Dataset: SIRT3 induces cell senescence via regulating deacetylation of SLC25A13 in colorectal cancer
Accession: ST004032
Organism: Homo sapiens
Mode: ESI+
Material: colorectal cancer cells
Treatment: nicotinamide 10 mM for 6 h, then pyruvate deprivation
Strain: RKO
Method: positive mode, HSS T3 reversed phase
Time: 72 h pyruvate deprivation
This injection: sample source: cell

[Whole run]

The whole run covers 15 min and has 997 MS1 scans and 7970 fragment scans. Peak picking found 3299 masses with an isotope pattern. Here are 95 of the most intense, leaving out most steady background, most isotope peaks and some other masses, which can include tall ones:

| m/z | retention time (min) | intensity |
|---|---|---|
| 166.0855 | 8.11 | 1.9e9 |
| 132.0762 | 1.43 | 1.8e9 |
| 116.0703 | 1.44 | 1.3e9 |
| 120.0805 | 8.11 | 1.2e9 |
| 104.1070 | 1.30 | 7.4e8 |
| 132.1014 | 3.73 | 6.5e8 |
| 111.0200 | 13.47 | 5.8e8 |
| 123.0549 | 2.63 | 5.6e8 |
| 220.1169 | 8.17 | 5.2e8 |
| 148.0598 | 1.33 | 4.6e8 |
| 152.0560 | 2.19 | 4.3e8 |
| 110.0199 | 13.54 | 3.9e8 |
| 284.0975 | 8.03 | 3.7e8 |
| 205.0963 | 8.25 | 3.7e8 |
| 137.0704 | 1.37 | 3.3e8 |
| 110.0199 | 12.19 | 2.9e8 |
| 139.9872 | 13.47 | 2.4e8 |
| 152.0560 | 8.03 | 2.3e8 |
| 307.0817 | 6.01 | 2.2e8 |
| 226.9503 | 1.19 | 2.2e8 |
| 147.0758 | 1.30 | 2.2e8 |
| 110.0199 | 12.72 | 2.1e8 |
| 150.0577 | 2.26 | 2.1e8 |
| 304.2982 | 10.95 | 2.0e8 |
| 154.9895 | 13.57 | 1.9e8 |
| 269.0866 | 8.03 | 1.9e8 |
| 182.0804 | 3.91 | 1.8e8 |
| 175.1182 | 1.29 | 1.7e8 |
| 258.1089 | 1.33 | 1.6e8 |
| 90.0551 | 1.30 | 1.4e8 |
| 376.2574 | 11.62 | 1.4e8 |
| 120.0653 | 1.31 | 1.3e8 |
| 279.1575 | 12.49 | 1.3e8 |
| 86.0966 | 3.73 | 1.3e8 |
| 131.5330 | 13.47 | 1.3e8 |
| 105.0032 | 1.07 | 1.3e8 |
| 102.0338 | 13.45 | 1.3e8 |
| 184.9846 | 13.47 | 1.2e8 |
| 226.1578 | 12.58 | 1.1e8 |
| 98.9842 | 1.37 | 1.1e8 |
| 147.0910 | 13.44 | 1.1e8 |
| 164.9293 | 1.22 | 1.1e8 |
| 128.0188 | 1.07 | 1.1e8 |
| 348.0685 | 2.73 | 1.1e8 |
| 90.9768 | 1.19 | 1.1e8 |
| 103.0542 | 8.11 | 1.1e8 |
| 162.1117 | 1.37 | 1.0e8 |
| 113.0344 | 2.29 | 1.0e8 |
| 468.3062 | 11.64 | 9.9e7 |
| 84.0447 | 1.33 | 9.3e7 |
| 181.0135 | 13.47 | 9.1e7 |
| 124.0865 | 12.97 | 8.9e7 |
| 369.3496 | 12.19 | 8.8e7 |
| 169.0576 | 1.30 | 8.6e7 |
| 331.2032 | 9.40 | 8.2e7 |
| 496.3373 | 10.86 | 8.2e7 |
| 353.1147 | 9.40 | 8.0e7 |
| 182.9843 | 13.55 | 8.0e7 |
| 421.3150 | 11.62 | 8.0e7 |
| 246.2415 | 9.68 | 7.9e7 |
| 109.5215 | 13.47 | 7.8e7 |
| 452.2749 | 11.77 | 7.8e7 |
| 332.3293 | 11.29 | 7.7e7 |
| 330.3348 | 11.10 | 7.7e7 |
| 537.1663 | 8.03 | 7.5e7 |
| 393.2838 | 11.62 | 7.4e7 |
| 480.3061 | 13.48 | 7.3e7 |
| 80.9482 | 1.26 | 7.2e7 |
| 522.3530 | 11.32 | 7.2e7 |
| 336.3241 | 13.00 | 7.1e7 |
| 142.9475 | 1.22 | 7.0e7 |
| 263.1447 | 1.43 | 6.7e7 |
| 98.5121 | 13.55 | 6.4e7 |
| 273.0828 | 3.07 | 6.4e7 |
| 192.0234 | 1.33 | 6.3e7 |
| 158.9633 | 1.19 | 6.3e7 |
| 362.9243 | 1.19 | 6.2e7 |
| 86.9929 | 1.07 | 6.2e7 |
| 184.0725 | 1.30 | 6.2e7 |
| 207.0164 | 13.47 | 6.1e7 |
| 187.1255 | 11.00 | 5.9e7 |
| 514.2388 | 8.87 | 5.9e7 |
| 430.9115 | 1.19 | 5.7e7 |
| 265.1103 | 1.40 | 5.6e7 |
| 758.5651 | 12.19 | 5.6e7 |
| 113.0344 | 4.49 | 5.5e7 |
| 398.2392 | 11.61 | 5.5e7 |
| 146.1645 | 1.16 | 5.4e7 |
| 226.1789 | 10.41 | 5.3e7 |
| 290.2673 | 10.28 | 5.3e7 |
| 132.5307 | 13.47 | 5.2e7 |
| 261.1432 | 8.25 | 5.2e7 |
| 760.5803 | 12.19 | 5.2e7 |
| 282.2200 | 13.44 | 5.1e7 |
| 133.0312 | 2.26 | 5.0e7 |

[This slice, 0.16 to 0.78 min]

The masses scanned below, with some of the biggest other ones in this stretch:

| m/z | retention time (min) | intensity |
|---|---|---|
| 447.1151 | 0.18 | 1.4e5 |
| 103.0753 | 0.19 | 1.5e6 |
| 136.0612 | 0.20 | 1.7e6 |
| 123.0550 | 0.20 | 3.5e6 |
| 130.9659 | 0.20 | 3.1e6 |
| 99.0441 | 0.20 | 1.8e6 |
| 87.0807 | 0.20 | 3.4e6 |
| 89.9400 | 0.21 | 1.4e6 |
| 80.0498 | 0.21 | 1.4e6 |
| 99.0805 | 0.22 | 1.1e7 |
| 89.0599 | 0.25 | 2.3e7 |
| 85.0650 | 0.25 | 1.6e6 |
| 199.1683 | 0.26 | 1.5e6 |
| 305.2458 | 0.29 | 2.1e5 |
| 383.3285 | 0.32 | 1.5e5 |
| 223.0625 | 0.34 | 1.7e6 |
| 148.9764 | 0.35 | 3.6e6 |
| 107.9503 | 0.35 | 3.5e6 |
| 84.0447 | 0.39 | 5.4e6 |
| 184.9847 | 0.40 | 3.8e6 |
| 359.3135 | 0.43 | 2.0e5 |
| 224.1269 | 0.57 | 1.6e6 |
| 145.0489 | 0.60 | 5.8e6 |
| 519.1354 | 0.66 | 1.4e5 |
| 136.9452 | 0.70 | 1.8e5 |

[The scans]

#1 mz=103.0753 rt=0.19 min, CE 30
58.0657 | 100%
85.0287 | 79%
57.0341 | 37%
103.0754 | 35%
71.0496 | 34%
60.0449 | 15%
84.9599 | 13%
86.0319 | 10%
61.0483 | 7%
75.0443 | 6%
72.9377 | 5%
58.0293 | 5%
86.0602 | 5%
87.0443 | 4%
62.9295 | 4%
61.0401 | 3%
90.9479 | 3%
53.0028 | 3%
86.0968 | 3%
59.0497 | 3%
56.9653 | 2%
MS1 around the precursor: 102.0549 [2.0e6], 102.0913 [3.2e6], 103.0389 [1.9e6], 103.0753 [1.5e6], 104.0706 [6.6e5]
Ion formula probably C5H11O2+. Another ion of the same compound would help confirm this. Much of the strong signal is not assigned to this ion. The spectrum may be mixed.

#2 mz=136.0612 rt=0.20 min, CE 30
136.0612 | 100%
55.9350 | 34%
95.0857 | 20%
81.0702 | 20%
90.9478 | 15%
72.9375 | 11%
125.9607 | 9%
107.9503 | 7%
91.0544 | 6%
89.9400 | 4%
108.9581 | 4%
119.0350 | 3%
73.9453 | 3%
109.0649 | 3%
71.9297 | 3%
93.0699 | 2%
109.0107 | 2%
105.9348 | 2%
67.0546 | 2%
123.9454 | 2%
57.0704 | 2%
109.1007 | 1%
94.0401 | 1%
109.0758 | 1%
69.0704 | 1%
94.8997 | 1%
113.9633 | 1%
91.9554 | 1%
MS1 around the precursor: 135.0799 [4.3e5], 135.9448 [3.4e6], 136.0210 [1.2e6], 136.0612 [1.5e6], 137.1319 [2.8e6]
Ion formula probably C5H6N5+. The spectrum may be mixed.

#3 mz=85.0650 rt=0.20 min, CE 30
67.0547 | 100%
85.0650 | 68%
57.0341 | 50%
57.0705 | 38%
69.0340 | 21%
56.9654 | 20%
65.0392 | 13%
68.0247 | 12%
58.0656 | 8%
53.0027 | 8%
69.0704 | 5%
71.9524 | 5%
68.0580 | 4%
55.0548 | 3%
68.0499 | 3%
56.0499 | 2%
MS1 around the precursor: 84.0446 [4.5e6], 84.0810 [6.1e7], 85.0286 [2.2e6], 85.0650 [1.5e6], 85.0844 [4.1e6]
Ion formula probably C5H9O+. Confidence 0.87. The spectrum may be mixed.
Possible structures for C5H8O [M+H]+ (probability): Ethyl vinyl ketone, C=CC(=O)CC, p=0.17 | 2,3-dimethylcyclopropan-1-one, CC1C(=O)C1C, p=0.09 | 4-Penten-2-one, C=CCC(C)=O, p=0.06 | [(1S,3R)-2-bicyclo[1.1.0]butanyl]methanol, OCC1C2CC12, p=0.06 | 5-methyl-2,3-dihydrofuran, CC1=CCCO1, p=0.04 | something else, p=0.58
Assigned peaks: 57.0341 C3H5O+ loss of C2H4 | 57.0705 C4H9+ loss of CO | 67.0547 C5H7+ loss of H2O | 69.0340 C4H5O+ loss of CH4 | 85.0650 C5H9O+ (precursor)

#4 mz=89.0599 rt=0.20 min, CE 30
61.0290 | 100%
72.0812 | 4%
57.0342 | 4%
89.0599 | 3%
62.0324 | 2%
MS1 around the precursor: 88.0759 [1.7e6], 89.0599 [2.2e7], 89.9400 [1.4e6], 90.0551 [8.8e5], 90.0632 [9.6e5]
Likely formula C4H8O2 ([M+H]+, ion C4H9O2+). Confidence 0.76.
Possible structures for C4H8O2 [M+H]+ (probability): Ethyl acetate, CCOC(C)=O, p=0.41 | 2-methoxy-3-methyloxirane, COC1OC1C, p=0.05 | 2-methyloxetan-2-ol, CC1(O)CCO1, p=0.04 | something else, p=0.50
Assigned peaks: 61.0290 C2H5O2+ loss of C2H4 | 89.0599 C4H9O2+ (precursor)

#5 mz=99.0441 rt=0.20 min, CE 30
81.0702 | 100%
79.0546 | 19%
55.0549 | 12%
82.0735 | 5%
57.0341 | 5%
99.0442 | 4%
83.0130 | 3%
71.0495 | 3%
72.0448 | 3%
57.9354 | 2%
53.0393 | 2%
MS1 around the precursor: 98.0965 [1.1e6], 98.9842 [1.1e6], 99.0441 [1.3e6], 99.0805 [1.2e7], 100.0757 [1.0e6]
Likely formula C5H6O2 ([M+H]+, ion C5H7O2+). Much of the strong signal is not assigned to this ion. The spectrum may be mixed.

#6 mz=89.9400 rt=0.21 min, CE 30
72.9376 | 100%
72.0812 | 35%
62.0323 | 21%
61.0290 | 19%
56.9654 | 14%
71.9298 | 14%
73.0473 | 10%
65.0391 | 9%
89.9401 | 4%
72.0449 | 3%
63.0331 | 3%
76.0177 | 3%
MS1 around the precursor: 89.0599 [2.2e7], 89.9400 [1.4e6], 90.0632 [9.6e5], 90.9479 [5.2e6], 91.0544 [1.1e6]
Likely inorganic or metal-containing ion. This scan alone may not settle the call. Confidence 0.78. The spectrum may be mixed.

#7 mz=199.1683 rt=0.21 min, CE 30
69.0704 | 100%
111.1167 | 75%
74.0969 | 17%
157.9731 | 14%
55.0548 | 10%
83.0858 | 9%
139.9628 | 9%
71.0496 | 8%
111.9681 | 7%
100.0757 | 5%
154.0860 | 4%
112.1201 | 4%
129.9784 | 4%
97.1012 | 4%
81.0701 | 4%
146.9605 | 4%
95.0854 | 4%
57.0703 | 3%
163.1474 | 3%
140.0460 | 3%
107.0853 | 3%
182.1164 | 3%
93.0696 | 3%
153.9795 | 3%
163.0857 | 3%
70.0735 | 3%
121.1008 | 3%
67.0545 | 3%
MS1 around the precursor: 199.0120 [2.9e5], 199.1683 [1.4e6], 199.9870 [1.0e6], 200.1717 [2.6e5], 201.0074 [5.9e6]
Likely formula C12H22O2 ([M+H]+, ion C12H23O2+). Confidence 0.87.
Assigned peaks: 55.0548 C4H7+ | 69.0704 C5H9+ | 71.0496 C4H7O+ | 83.0858 C6H11+ | 97.1012 C7H13+ | 111.1167 C8H15+ loss of C4H8O2

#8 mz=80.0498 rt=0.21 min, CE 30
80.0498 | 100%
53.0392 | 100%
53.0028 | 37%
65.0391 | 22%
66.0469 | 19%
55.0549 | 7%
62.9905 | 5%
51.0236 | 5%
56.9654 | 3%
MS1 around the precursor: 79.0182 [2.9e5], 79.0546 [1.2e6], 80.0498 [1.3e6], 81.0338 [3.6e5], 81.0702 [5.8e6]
Neutral losses: HCN to 53.0392. Low-mass fragments fit 65.0391 C5H5+. No confident formula. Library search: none.

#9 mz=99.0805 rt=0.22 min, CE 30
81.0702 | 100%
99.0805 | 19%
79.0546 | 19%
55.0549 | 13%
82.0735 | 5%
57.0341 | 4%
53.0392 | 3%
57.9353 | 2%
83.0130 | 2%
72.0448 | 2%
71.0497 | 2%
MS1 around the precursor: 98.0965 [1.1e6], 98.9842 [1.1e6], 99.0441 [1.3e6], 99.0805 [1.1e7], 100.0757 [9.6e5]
Likely formula C6H10O ([M+H]+, ion C6H11O+). Confidence 0.79.
Possible structures for C6H10O [M+H]+ (probability): Cyclohexanone, O=C1CCCCC1, p=0.25 | 3-methylcyclopentanone, CC1CCC(=O)C1, p=0.08 | 4-hexen-3-one, CC=CC(=O)CC, p=0.07 | something else, p=0.60
Assigned peaks: 55.0549 C4H7+ loss of C2H4O | 81.0702 C6H9+ loss of H2O | 99.0805 C6H11O+ (precursor)

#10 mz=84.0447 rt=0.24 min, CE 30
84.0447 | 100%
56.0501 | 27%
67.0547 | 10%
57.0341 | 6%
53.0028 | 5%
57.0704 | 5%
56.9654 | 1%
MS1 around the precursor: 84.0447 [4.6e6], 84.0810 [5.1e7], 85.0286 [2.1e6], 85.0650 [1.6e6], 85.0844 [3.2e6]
Likely formula C4H5NO ([M+H]+, ion C4H6NO+). Confidence 0.75. The spectrum may be mixed.
Assigned peaks: 53.0028 C3HO+ loss of CH5N | 56.0501 C3H6N+ loss of CO | 57.0341 C3H5O+ loss of HCN | 84.0447 C4H6NO+ (precursor)

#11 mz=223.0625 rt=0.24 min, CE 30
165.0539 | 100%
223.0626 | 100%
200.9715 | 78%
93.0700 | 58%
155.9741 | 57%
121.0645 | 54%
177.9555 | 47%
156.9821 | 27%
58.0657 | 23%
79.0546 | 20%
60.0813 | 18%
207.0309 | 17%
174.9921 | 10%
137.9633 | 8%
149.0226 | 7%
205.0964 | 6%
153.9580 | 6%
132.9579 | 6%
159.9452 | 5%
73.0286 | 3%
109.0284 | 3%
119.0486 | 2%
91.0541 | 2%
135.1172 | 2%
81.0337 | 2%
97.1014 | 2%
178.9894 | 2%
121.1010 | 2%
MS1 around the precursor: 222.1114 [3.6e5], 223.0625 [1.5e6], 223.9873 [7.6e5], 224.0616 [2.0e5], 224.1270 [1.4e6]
Low-mass fragments fit 121.0645 C8H9O+, 93.0700 C7H9+, 79.0546 C6H7+. No confident formula. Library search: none.

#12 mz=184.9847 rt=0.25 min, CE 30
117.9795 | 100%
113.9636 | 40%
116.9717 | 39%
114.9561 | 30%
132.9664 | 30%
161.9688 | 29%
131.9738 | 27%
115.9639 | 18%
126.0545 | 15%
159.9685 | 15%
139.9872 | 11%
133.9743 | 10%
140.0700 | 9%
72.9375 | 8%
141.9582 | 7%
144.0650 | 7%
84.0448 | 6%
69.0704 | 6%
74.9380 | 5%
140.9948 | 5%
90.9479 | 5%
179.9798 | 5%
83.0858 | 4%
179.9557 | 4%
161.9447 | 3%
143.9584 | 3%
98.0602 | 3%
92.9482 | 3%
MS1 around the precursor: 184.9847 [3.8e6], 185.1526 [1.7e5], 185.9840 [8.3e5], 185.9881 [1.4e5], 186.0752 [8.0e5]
Likely inorganic or metal-containing ion. Confidence 0.65.

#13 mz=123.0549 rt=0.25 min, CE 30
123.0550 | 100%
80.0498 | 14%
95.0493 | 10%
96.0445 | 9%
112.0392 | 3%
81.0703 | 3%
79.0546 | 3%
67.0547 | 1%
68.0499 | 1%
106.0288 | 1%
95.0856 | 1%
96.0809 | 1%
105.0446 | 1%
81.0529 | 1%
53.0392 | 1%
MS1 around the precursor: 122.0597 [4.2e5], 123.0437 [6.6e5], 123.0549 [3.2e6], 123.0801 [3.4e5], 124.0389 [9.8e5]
[M+H]+ of C6H6N2O; a weak lead is Nicotinamide, NC(=O)c1cccnc1 or something close to it. Confidence 0.68. Class: Pyridines and derivatives.
Possible structures for C6H6N2O [M+H]+ (probability): Nicotinamide, NC(=O)c1cccnc1, p=0.42 | something else, p=0.58
Assigned peaks: 67.0547 C5H7+ loss of CN2O | 68.0499 C4H6N+ loss of C2HNO | 80.0498 C5H6N+ loss of HNCO | 96.0445 C5H6NO+ loss of HCN | 105.0446 C6H5N2+ loss of H2O | 106.0288 C6H4NO+ loss of NH3 | 123.0550 C6H7N2O+ (precursor)

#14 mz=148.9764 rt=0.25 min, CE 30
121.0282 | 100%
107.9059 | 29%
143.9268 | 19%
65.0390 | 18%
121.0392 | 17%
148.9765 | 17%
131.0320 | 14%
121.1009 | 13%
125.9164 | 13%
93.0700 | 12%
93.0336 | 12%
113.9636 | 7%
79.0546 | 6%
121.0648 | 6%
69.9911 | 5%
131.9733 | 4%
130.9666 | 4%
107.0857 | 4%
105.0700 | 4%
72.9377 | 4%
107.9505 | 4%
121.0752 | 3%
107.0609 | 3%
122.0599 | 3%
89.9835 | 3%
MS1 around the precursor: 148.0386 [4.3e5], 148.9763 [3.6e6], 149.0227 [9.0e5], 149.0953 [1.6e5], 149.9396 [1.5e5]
No confident formula. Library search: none.

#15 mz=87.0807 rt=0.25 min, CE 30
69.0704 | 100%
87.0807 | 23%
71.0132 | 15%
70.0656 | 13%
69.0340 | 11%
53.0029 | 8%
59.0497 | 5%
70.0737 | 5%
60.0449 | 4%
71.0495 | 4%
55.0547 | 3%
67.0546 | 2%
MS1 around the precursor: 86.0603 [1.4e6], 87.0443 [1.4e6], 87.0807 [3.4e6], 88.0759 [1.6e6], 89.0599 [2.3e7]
Neutral losses: H2O to 69.0704. Low-mass fragments fit 69.0704 C5H9+. No confident formula. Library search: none.

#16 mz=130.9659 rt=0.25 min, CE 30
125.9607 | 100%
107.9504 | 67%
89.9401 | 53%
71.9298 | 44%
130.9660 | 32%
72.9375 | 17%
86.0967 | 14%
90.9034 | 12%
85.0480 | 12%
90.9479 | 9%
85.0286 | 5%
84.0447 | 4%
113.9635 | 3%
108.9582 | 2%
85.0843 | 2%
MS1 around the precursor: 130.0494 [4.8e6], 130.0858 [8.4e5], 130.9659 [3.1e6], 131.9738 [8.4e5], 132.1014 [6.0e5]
Likely inorganic or metal-containing ion. Confidence 0.80.

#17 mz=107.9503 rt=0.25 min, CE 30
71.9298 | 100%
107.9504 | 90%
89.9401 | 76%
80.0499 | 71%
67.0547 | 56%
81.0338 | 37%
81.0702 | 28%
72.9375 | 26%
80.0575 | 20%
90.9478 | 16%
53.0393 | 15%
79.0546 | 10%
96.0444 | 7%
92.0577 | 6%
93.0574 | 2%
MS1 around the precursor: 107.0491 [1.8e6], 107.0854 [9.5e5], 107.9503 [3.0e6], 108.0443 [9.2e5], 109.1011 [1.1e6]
Neutral losses: H2O to 89.9401, 2 H2O to 71.9298. No confident formula. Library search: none.

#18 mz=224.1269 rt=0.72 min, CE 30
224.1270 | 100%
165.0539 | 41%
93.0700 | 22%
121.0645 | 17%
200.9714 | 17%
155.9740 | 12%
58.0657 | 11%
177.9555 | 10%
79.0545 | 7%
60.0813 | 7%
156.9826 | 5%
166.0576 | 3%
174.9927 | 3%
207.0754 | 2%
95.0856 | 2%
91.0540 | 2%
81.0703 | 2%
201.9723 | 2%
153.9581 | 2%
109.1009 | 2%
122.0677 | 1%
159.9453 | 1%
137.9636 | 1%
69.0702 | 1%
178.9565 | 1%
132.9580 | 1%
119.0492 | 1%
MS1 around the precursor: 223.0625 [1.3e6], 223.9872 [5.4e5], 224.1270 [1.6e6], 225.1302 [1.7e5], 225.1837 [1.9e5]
Composition C12H18NO3+; not identified further. Confidence 1.00.
Assigned peaks: 58.0657 C3H8N+ | 60.0813 C3H10N+ | 79.0545 C6H7+ | 81.0703 C6H9+ | 91.0540 C7H7+ | 93.0700 C7H9+ | 95.0856 C7H11+ | 109.1009 C8H13+ | 121.0645 C8H9O+ | 165.0539 C9H9O3+ loss of C3H9N | 224.1270 C12H18NO3+ (precursor)

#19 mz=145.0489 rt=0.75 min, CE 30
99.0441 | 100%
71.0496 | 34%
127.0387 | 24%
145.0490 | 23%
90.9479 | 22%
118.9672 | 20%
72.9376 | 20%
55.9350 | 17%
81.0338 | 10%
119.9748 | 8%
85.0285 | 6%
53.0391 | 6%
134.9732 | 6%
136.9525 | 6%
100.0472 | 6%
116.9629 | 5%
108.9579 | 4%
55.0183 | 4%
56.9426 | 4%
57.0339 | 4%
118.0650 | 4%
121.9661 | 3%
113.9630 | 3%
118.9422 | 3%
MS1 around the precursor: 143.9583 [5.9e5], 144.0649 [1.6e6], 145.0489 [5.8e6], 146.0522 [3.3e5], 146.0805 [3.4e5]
Composition C6H9O4+; not identified further. Confidence 1.00.
Assigned peaks: 53.0391 C4H5+ loss of C2H4O4 | 55.0183 C3H3O+ loss of C3H6O3 | 71.0496 C4H7O+ loss of C2H2O3 | 81.0338 C5H5O+ loss of CH2O2 + H2O | 85.0285 C4H5O2+ loss of C2H4O2 | 99.0441 C5H7O2+ loss of CH2O2 | 127.0387 C6H7O3+ loss of H2O | 145.0490 C6H9O4+ (precursor)

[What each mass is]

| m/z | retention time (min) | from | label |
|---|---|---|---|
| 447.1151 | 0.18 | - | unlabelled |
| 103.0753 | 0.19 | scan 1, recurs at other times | tentatively C5H11O2+ (the spectrum may be mixed) (perhaps background, or a peak's tail) |
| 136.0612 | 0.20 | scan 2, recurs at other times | tentatively C5H6N5+ (the spectrum may be mixed) (perhaps background, or a peak's tail) |
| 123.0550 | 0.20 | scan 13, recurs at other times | tentatively Nicotinamide or an isomer, C6H6N2O [M+H]+ (perhaps background, or a peak's tail) |
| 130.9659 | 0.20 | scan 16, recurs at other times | probably an inorganic or metal-containing ion (perhaps background, or a peak's tail) |
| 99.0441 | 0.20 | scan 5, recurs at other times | probably C5H6O2 [M+H]+ (the spectrum may be mixed) (perhaps background, or a peak's tail) |
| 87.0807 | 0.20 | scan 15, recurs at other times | unlabelled (perhaps background, or a peak's tail) |
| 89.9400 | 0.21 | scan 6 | probably an inorganic or metal-containing ion |
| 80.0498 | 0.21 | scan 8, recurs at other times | unlabelled (perhaps background, or a peak's tail) |
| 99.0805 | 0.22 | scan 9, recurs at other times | probably C6H10O [M+H]+ (perhaps background, or a peak's tail) |
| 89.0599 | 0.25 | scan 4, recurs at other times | probably C4H8O2 [M+H]+ (perhaps background, or a peak's tail) |
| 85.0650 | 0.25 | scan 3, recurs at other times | tentatively C5H9O+ (the spectrum may be mixed) (perhaps background, or a peak's tail) |
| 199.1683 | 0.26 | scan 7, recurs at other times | probably C12H22O2 [M+H]+ (perhaps background, or a peak's tail) |
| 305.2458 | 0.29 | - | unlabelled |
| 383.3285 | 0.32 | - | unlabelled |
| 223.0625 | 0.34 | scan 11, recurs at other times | unlabelled (perhaps background, or a peak's tail) |
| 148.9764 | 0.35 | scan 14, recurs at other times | unlabelled (perhaps background, or a peak's tail) |
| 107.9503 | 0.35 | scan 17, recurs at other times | unlabelled (perhaps background, or a peak's tail) |
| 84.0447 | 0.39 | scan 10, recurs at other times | probably C4H5NO [M+H]+ (the spectrum may be mixed) (perhaps background, or a peak's tail) |
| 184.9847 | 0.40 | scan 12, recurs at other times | probably an inorganic or metal-containing ion (perhaps background, or a peak's tail) |
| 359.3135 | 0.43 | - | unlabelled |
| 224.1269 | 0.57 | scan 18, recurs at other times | C12H18NO3+ (perhaps background, or a peak's tail) |
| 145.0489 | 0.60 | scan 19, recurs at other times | C6H9O4+ (perhaps background, or a peak's tail) |
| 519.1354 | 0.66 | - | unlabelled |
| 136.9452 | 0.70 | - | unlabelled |